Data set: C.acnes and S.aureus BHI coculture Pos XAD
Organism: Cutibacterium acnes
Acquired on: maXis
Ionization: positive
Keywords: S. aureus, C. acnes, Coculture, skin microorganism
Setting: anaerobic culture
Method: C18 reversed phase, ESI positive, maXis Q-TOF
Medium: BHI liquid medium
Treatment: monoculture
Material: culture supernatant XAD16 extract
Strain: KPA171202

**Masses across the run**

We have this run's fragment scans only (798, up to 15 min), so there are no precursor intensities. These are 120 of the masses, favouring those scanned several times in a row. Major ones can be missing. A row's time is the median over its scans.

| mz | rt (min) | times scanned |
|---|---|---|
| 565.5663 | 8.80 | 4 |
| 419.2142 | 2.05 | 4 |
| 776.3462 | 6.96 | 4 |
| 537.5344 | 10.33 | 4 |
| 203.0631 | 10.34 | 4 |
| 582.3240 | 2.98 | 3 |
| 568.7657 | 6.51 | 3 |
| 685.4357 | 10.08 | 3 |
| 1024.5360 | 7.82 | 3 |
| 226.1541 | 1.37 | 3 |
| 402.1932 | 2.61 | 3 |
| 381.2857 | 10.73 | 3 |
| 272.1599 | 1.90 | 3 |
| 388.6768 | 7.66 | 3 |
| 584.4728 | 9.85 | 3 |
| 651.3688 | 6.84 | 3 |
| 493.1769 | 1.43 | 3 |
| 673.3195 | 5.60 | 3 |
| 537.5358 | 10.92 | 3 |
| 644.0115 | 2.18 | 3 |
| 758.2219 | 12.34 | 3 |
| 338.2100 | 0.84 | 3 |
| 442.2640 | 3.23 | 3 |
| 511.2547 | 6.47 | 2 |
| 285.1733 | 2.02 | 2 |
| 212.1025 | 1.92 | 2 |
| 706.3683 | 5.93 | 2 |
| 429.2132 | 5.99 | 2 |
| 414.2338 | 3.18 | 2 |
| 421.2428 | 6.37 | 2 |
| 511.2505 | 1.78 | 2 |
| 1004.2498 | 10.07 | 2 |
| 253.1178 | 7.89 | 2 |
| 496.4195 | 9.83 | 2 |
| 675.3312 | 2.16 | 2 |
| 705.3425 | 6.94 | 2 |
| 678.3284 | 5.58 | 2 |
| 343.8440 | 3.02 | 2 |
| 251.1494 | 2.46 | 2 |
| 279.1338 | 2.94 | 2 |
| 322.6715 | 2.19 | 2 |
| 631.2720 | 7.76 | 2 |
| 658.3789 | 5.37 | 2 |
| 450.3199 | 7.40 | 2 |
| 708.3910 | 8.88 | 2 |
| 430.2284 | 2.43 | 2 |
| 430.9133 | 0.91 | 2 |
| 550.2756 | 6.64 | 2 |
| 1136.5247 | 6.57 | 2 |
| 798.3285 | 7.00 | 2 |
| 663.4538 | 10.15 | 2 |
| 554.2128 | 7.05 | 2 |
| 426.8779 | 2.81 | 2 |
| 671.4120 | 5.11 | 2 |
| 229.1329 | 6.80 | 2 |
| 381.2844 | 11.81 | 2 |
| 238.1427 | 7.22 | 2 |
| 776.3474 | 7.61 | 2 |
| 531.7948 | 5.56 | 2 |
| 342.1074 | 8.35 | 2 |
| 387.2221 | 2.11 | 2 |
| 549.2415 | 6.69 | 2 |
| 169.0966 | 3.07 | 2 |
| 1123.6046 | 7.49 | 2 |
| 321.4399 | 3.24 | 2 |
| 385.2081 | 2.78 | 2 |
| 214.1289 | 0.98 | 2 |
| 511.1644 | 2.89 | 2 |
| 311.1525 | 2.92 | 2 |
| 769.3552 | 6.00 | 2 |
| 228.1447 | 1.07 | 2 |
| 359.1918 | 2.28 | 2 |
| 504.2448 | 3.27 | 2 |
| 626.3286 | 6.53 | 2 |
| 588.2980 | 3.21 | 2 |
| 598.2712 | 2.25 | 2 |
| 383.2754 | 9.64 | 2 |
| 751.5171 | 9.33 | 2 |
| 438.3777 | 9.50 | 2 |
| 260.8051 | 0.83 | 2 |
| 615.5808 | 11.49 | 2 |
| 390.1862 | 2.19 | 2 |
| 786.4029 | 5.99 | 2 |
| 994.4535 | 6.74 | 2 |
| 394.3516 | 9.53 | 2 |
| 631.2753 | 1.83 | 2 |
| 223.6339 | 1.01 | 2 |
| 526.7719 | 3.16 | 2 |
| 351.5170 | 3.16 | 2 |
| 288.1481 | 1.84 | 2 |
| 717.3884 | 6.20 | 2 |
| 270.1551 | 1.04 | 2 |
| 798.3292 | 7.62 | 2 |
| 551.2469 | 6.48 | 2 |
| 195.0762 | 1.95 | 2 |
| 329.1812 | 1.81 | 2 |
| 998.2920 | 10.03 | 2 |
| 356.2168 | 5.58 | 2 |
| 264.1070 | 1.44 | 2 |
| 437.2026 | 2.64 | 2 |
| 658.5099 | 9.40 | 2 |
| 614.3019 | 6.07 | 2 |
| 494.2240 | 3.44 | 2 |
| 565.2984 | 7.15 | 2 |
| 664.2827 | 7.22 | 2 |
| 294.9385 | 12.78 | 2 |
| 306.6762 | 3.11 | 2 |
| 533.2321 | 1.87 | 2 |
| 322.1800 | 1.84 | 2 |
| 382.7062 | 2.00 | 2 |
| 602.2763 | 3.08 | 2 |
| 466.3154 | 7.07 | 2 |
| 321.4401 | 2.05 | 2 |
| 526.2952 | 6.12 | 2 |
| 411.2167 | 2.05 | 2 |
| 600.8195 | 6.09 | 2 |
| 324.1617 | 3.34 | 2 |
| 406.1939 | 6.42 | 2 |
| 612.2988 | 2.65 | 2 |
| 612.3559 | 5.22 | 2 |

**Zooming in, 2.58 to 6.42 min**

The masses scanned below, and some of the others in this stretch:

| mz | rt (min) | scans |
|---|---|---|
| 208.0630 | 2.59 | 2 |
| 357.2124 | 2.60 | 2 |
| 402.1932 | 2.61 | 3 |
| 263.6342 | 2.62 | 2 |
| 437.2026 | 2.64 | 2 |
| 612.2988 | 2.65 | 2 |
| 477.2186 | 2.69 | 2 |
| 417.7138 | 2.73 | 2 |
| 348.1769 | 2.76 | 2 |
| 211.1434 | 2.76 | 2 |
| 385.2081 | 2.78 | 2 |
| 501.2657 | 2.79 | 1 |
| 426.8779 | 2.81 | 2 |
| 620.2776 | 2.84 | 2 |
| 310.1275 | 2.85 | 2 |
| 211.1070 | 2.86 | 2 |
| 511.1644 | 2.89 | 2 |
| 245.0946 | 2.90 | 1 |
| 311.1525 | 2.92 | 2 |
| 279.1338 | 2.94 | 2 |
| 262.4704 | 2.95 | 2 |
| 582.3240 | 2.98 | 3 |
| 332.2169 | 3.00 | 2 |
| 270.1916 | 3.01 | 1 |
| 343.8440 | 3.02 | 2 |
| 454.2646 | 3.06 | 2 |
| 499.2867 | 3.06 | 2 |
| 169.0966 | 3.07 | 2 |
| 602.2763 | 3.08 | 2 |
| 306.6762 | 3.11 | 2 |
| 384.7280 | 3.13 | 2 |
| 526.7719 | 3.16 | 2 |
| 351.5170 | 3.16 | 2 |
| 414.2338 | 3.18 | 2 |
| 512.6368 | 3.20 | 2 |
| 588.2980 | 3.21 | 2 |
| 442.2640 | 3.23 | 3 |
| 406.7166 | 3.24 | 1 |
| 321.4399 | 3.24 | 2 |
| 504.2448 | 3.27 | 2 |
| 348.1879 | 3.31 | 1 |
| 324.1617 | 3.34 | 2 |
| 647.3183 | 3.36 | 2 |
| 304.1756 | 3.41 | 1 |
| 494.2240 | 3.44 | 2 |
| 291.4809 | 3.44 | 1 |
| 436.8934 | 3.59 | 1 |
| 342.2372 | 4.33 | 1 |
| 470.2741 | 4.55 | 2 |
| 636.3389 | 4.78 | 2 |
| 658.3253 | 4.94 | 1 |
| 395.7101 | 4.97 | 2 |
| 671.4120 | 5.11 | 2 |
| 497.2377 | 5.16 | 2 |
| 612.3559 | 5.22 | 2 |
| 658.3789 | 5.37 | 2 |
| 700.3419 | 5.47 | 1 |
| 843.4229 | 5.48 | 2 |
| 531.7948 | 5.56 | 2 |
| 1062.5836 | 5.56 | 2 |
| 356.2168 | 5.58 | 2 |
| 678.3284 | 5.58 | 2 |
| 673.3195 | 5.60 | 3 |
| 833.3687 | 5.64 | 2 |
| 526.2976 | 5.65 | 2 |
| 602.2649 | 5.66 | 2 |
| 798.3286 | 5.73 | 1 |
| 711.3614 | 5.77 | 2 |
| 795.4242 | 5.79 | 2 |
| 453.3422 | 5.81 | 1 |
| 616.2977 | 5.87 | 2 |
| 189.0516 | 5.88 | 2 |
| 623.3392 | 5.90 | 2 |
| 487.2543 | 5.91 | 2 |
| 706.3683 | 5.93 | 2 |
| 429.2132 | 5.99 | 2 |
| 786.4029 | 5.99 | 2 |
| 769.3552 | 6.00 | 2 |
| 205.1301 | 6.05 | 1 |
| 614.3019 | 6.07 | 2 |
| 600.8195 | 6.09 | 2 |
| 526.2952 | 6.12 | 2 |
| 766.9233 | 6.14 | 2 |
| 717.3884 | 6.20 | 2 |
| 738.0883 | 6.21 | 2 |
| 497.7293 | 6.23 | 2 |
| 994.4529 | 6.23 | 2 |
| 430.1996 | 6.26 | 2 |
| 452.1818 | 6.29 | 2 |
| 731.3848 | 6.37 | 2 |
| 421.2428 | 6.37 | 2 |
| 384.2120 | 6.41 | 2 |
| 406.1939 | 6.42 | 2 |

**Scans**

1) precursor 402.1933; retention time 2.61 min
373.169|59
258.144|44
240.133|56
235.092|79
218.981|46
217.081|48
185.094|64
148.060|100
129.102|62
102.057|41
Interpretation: Low-mass fragments fit 129.102 C6H13N2O+. No formula scored well. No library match.

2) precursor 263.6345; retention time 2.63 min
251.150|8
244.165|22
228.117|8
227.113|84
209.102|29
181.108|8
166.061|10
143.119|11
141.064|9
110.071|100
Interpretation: No formula scored well. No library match.

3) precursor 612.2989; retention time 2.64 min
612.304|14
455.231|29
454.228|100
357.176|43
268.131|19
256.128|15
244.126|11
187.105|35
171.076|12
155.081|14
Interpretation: Fragment formulas: 454.228 C20H32N5O7+, 256.128 C11H18N3O4+, 171.076 C7H11N2O3+, 155.081 C7H11N2O2+. Ion formula probably C26H42N7O10+.

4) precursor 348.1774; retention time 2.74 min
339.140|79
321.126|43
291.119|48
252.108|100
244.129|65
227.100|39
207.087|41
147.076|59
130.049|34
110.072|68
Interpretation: Low-mass fragments fit 130.049 C5H8NO3+. No formula scored well. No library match.

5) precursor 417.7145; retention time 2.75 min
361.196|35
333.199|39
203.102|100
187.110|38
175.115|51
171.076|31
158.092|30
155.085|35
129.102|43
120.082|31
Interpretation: Low-mass fragments fit 171.076 C7H11N2O3+, 155.085 C12H11+. No formula scored well. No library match.

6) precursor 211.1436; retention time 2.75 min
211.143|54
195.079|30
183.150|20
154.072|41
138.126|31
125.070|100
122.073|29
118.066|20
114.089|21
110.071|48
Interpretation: Precursor loses CO to 183.150. Tentatively Cyclo(proline-leucine), CC(C)CC1NC(=O)C2CCCN2C1=O or a related isomer (C11H18N2O2, [M+H]+). Class: Carboxylic acids and derivatives. This scan alone may not settle the call.

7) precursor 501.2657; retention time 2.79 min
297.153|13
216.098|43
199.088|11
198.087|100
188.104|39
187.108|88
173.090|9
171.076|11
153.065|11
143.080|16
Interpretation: Fragments: 198.087 C8H12N3O3+, 187.108 C8H15N2O3+. Ion formula probably C21H37N6O8+.

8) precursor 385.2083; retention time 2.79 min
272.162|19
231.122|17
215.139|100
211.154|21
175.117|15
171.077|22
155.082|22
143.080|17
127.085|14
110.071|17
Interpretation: Fragments: 215.139 C10H19N2O3+, 211.154 C10H19N4O+, 171.077 C7H11N2O3+, 155.082 C7H11N2O2+, 143.080 C6H11N2O2+, 110.071 C5H8N3+. Ion formula probably C17H29N4O6+.

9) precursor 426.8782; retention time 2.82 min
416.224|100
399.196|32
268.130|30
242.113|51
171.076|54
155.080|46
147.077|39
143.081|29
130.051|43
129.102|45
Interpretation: Low-mass fragments fit 143.081 C6H11N2O2+, 129.102 C6H13N2O+. No formula scored well. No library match.

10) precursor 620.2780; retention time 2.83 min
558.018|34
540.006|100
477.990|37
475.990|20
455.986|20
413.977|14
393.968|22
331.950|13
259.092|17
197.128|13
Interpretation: Ion formula C25H42N5O13+; adduct and structure open. This scan alone may not settle the call. Much of the strong signal is not assigned to this ion.

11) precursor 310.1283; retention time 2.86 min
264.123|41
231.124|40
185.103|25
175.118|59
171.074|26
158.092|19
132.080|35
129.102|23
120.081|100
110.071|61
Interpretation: Precursor loses CH2O2 to 264.123. Assigned product ions: 264.123 C14H18NO4+, 132.080 C9H10N+, 120.081 C8H10N+. Ion formula probably C15H20NO6+. Much of the strong signal is not assigned to this ion.

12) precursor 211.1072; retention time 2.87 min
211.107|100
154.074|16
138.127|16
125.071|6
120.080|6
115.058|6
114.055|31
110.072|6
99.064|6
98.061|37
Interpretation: Ion formula probably C10H15N2O3+. This scan alone may not settle the call.

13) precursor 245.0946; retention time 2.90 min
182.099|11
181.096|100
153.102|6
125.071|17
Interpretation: Fragments: 181.096 C9H13N2O2+, 153.102 C8H13N2O+, 125.071 C6H9N2O+. Tentatively Cyclo(L-Pro-OMet), C[S+]([O-])CCC1NC(=O)C2CCCN2C1=O or a related isomer (C10H16N2O3S, [M+H]+). Class: Carboxylic acids and derivatives.

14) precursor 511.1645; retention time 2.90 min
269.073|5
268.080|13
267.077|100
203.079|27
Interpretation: Elutes with scan 13, and together they fit one molecule, C10H16N2O3S, as [M+H]+ there and [2M+Na]+ here. So this ion is probably C20H32N4NaO6S2+.

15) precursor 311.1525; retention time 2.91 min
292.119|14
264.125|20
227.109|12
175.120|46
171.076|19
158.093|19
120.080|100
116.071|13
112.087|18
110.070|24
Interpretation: Low-mass fragments fit 120.080 C8H10N+, 116.071 C5H10NO2+, 110.070 C5H8N3+. No formula scored well. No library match.

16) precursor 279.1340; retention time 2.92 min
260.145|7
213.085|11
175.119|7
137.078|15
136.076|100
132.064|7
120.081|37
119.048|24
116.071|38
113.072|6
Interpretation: Fragments: 136.076 C8H10NO+, 120.081 C8H10N+, 119.048 C8H7O+, 116.071 C5H10NO2+. Tentatively tyrosyl-proline, NC(Cc1ccc(O)cc1)C(=O)N1CCCC1C(=O)O or a related isomer (C14H18N2O4, [M+H]+). Class: Carboxylic acids and derivatives.

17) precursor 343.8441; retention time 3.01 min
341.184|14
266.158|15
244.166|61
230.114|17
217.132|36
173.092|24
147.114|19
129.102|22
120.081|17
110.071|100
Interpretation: Low-mass fragments fit 120.081 C8H10N+. No formula scored well. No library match.

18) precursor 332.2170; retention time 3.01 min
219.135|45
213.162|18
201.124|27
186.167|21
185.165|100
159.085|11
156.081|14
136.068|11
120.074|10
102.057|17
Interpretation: Assigned ions: 201.124 C9H17N2O3+, 185.165 C10H21N2O+, 156.081 C11H10N+. Ion formula probably C15H30N3O5+.
Candidates for C15H29N3O5 [M+H]+, with the chance of each:
Leu-Val-Thr, CC(C)CC(N)C(=O)NC(C(=O)NC(C(=O)O)C(C)O)C(C)C, p=7%
Ile-Ser-Leu, CCC(C)C(N)C(=O)NC(CO)C(=O)NC(CC(C)C)C(=O)O, p=4%
Leu-Thr-Val, CC(C)CC(N)C(=O)NC(C(=O)NC(C(=O)O)C(C)C)C(C)O, p=3%
something else, p=86%

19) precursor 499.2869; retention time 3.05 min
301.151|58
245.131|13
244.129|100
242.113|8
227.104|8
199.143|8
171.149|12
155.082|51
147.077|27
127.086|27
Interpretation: Fragment formulas: 244.129 C10H18N3O4+, 155.082 C7H11N2O2+, 147.077 C5H11N2O3+, 127.086 C6H11N2O+. Likely formula C22H38N6O7 ([M+H]+, ion C22H39N6O7+). Class: Polypeptides.
Candidates for C22H38N6O7 [M+H]+, with the chance of each:
CC(C)C(N)C(=O)NC(C(=O)NCC(=O)N1CCCC1C(=O)NC(CCC(N)=O)C(=O)O)C(C)C (in silico), p=17%
something else, p=83%

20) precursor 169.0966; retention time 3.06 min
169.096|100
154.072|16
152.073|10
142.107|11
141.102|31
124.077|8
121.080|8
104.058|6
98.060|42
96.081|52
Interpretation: Precursor loses CO to 141.102. Likely formula C8H12N2O2 ([M+H]+, ion C8H13N2O2+). This scan alone may not settle the call.
Candidates for C8H12N2O2 [M+H]+, with the chance of each:
Cyclo(-Ala-Pro), CC1N=C(O)C2CCCN2C1=O, p=47%
3-methyl-6-propan-2-ylidenepiperazine-2,5-dione, CC(C)=C1NC(=O)C(C)NC1=O, p=8%
CC1C(=O)NC(=O)C2CCCN12, p=3%
something else, p=42%

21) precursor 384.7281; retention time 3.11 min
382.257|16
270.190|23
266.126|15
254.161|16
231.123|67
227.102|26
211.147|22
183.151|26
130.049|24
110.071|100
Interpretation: Low-mass fragments fit 130.049 C5H8NO3+. No formula scored well. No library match.

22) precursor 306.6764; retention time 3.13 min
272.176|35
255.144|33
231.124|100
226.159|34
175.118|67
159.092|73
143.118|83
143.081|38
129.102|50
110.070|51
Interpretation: No formula scored well. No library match.

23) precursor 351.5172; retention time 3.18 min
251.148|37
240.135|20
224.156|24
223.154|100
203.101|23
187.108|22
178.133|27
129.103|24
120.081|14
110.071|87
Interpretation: Low-mass fragments fit 120.081 C8H10N+. No formula scored well. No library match.

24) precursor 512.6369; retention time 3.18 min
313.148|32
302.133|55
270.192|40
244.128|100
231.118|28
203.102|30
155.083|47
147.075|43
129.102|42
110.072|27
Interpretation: Low-mass fragments fit 147.075 C5H11N2O3+, 129.102 C6H13N2O+. No formula scored well. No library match.

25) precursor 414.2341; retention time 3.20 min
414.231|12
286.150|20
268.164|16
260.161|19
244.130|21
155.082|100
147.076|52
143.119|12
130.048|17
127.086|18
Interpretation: Fragment formulas: 286.150 C11H20N5O4+, 155.082 C7H11N2O2+, 147.076 C5H11N2O3+. Tentatively CC(C)CC(NC(=O)CNC(=O)C1CCCN1)C(=O)NC(CCC(N)=O)C(=O)O or a related isomer (C18H31N5O6, [M+H]+). Class: Polypeptides.
Candidates for C18H31N5O6 [M+H]+, with the chance of each:
CC(C)CC(NC(=O)CNC(=O)C1CCCN1)C(=O)NC(CCC(N)=O)C(=O)O, p=19%
CCC(C)C(NC(=O)CNC(=O)C1CCCN1)C(=O)NC(CCC(N)=O)C(=O)O (in silico), p=5%
something else, p=76%

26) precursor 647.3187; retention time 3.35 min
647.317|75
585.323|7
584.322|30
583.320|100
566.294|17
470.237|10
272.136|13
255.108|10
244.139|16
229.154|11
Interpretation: Assigned ions: 244.139 C9H18N5O3+, 229.154 C11H21N2O3+. Ion formula probably C26H47N8O9S+.

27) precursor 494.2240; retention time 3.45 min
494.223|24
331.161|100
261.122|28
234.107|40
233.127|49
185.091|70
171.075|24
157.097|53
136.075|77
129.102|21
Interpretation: Fragments: 331.161 C13H23N4O6+, 185.091 C8H13N2O3+, 157.097 C7H13N2O2+, 136.075 C8H10NO+. Tentatively CC(NC(=O)CNC(=O)C(CO)NC(=O)C1CCCN1C(=O)C(N)Cc1ccc(O)cc1)C(=O)O or a related isomer (C22H31N5O8, [M+H]+).

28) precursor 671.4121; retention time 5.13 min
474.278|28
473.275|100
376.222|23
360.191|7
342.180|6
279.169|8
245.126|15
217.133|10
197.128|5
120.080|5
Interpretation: Peaks explained: 473.275 C25H37N4O5+, 376.222 C20H30N3O4+. Tentatively CC(C)CC(NC(=O)C(Cc1ccccc1)NC(=O)C1CCCN1C(=O)C1CCCN1C(=O)C(NC(=O)C(N)C(C)C)C(C)C)C(=O)O or a related isomer (C35H54N6O7, [M+H]+). Class: Polypeptides.

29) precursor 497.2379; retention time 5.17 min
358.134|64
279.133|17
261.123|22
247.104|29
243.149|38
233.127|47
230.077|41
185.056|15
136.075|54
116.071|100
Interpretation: Low-mass fragments fit 116.071 C5H10NO2+. No formula scored well. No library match.

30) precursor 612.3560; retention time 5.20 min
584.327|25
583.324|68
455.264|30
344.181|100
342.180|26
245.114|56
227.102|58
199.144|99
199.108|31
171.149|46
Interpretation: No formula scored well. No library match.

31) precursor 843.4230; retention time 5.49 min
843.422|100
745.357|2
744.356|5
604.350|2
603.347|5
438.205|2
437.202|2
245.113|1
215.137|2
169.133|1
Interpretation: Likely formula C38H60N8O12 ([M+Na]+, ion C38H60N8NaO12+). Another ion of the same compound would help confirm this.

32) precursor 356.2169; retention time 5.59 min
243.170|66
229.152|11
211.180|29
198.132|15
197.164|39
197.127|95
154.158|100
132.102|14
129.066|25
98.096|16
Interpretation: Assigned product ions: 243.170 C12H23N2O3+, 211.180 C12H23N2O+, 197.164 C11H21N2O+, 197.127 C10H17N2O2+, 154.158 C10H20N+, 129.066 C5H9N2O2+. Ion formula probably C17H30N3O5+.

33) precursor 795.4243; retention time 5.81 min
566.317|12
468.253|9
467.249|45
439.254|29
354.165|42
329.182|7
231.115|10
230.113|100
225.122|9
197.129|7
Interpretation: Peaks explained: 230.113 C9H16N3O4+, 197.129 C10H17N2O2+. Likely formula C36H58N8O12 ([M+H]+, ion C36H59N8O12+).
Candidates for C36H58N8O12 [M+H]+, with the chance of each:
CCC(C)C(NC(=O)C(CCC(=O)O)NC(=O)C(CC(C)C)NC(=O)C1CCC(=O)N1)C(=O)NC(C(=O)N1CCCC1C(=O)NC(CC(N)=O)C(=O)O)C(C)C (in silico), p=8%
CCC(C)C(NC(=O)C1CCC(=O)N1)C(=O)NC(CCC(=O)O)C(=O)NC(C(=O)NC(C(=O)N1CCCC1C(=O)NC(CC(N)=O)C(=O)O)C(C)C)C(C)CC (in silico), p=3%
something else, p=89%

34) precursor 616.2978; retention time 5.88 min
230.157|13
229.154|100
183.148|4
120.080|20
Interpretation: Assigned ions: 229.154 C11H21N2O3+, 120.080 C8H10N+. Ion formula probably C30H42N5O9+.

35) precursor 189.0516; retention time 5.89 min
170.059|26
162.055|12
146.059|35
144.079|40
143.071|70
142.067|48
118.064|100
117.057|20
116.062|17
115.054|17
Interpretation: No formula scored well. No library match.

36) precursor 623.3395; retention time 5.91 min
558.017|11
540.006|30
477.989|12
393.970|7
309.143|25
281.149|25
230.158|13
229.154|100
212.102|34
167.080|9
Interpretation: Assigned ions: 309.143 C15H21N2O5+, 229.154 C11H21N2O3+, 212.102 C9H14N3O3+, 167.080 C8H11N2O2+. Ion formula probably C29H47N6O9+.

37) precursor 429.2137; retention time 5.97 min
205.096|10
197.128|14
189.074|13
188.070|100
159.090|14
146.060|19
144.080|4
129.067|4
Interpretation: Fragment formulas: 197.128 C10H17N2O2+, 188.070 C11H10NO2+, 146.060 C9H8NO+. Likely formula C22H28N4O5 ([M+H]+, ion C22H29N4O5+).

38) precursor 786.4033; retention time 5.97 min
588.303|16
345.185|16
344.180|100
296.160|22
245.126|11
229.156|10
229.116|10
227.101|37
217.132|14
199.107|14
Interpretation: Fragments: 227.101 C10H15N2O4+, 199.107 C9H15N2O3+. Likely formula C38H55N7O11 ([M+H]+, ion C38H56N7O11+).

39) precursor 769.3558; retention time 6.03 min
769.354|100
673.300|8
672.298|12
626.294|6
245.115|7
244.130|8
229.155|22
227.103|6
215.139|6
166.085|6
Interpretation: Ion formula probably C39H50N6NaO9+. Another ion of the same compound would help confirm this.

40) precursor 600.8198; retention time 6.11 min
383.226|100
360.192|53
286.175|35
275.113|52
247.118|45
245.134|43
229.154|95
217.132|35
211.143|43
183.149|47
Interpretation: No formula scored well. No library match.

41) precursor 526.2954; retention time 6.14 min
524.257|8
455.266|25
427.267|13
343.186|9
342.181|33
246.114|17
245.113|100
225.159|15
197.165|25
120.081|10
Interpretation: No formula scored well. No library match.

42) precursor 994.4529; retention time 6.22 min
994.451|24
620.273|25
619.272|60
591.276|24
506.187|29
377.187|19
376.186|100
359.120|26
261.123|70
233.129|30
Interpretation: Assigned ions: 261.123 C14H17N2O3+, 233.129 C13H17N2O2+. Ion formula probably C47H64N9O15+.

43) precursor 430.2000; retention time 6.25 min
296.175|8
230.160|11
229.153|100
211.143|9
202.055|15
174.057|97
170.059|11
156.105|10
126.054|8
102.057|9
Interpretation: Fragment formulas: 296.175 C18H22N3O+, 229.153 C11H21N2O3+, 211.143 C11H19N2O2+, 174.057 C7H12NO2S+. Likely formula C19H31N3O6S ([M+H]+, ion C19H32N3O6S+). Class: Carboxylic acids and derivatives.

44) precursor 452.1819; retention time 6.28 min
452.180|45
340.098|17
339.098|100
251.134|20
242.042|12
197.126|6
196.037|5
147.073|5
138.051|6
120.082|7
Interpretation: Elutes with scan 43, and together they fit one molecule, C19H31N3O6S, as [M+H]+ there and [M+Na]+ here. The ion is then C19H31N3NaO6S+.

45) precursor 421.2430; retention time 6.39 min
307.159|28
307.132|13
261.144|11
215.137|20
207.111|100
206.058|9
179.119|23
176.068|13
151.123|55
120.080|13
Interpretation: Likely formula C21H32N4O5 ([M+H]+, ion C21H33N4O5+). Class: Carboxylic acids and derivatives. This scan alone may not settle the call.

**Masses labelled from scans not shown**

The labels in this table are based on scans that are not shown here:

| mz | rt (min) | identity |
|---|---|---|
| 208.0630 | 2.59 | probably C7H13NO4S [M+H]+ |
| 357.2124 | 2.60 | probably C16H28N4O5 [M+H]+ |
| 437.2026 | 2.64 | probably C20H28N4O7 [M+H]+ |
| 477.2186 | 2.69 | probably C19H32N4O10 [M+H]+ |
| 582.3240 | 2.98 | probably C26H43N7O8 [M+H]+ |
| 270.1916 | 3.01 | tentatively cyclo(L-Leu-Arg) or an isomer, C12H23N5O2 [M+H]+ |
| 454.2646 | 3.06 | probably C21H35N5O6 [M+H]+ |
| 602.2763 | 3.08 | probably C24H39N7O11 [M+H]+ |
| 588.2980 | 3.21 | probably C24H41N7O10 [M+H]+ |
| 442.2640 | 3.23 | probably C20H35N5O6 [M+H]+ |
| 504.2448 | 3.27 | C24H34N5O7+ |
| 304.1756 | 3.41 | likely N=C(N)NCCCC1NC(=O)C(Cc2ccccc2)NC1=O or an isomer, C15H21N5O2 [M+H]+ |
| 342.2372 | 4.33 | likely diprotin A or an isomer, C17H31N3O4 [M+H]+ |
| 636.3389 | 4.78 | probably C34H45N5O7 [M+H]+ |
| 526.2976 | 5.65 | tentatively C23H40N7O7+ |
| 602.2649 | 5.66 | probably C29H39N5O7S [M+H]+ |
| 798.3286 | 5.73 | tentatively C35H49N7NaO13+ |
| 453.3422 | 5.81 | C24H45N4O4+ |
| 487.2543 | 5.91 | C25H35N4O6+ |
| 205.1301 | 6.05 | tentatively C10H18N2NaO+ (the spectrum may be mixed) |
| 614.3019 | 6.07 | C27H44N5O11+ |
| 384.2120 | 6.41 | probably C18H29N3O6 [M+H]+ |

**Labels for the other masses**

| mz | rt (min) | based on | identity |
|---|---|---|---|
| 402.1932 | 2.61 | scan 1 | unknown |
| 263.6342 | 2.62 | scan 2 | unknown |
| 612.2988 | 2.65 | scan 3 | tentatively C26H42N7O10+ |
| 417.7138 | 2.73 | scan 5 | unknown |
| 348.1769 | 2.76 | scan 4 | unknown |
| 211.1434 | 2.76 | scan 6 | tentatively Cyclo(proline-leucine) or an isomer, C11H18N2O2 [M+H]+ |
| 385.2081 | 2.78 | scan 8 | tentatively C17H29N4O6+ |
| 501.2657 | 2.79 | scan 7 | tentatively C21H37N6O8+ |
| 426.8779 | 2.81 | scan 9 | unknown |
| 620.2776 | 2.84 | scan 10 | probably C25H42N5O13+ (the spectrum may be mixed) |
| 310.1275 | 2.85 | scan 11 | tentatively C15H20NO6+ (the spectrum may be mixed) |
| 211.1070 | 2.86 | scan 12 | tentatively C10H15N2O3+ |
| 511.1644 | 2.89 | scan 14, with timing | probably [2M+Na]+ of the molecule that gives 245.0946 (tentatively Cyclo(L-Pro-OMet) or an isomer) |
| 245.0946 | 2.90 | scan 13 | tentatively Cyclo(L-Pro-OMet) or an isomer, C10H16N2O3S [M+H]+ |
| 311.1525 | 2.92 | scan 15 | unknown |
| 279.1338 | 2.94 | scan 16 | tentatively tyrosyl-proline or an isomer, C14H18N2O4 [M+H]+ |
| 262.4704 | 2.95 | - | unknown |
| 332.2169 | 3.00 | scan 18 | tentatively C15H30N3O5+ |
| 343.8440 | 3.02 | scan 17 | unknown |
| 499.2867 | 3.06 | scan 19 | probably C22H38N6O7 [M+H]+ |
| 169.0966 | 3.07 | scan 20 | probably C8H12N2O2 [M+H]+ |
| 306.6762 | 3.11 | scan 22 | unknown |
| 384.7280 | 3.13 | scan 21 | unknown |
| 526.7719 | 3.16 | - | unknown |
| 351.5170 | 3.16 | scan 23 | unknown |
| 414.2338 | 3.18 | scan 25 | tentatively CC(C)CC(NC(=O)CNC(=O)C1CCCN1)C(=O)NC(CCC(N)=O)C(=O)O or an isomer, C18H31N5O6 [M+H]+ |
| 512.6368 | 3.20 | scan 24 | unknown |
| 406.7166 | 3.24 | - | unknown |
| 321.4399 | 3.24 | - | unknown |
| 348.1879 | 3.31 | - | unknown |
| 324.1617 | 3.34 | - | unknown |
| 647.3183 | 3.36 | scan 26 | tentatively C26H47N8O9S+ |
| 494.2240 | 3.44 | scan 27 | tentatively CC(NC(=O)CNC(=O)C(CO)NC(=O)C1CCCN1C(=O)C(N)Cc1ccc(O)cc1)C(=O)O or an isomer, C22H31N5O8 [M+H]+ |
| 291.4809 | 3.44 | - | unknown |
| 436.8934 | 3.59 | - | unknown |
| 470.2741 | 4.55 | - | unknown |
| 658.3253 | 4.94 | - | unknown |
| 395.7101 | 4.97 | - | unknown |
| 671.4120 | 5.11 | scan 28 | tentatively CC(C)CC(NC(=O)C(Cc1ccccc1)NC(=O)C1CCCN1C(=O)C1CCCN1C(=O)C(NC(=O)C(N)C(C)C)C(C)C)C(=O)O or an isomer, C35H54N6O7 [M+H]+ |
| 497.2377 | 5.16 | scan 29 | unknown |
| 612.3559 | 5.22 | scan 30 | unknown |
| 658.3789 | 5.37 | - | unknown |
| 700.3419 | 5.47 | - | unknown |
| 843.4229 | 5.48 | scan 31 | probably C38H60N8O12 [M+Na]+ |
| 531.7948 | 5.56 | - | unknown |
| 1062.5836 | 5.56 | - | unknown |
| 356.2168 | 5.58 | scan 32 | tentatively C17H30N3O5+ |
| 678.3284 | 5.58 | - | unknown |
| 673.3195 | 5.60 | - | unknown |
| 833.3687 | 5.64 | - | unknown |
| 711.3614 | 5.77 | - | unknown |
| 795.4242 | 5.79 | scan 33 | probably C36H58N8O12 [M+H]+ |
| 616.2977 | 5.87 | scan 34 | tentatively C30H42N5O9+ |
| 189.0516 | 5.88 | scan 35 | unknown |
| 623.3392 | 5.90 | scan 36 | tentatively C29H47N6O9+ |
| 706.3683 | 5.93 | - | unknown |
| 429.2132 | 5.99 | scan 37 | probably C22H28N4O5 [M+H]+ |
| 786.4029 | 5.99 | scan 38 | probably C38H55N7O11 [M+H]+ |
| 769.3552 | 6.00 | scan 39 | tentatively C39H50N6NaO9+ |
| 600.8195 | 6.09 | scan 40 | unknown |
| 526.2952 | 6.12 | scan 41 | unknown |
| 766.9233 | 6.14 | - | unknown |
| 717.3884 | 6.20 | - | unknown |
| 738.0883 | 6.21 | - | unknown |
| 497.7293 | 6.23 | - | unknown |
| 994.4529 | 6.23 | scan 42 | tentatively C47H64N9O15+ |
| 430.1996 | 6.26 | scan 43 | probably C19H31N3O6S [M+H]+ |
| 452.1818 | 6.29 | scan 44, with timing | probably [M+Na]+ of the molecule that gives 430.1996 (C19H31N3O6S) |
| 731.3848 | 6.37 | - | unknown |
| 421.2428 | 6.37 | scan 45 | probably C21H32N4O5 [M+H]+ |
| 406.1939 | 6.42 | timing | probably [M+Na]+ of the molecule that gives 384.2120 (C18H29N3O6) |

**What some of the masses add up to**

- At 2.90 min, 2 masses probably come from one molecule, tentatively Cyclo(L-Pro-OMet) or an isomer (C10H16N2O3S): 245.0946 [M+H]+ and 511.1644 [2M+Na]+.
- At 6.26 min, 2 masses probably come from one molecule, C19H31N3O6S: 430.1996 [M+H]+ and 452.1818 [M+Na]+.
- At 6.41 min, 2 masses probably come from one molecule, C18H29N3O6: 384.2120 [M+H]+ and 406.1939 [M+Na]+.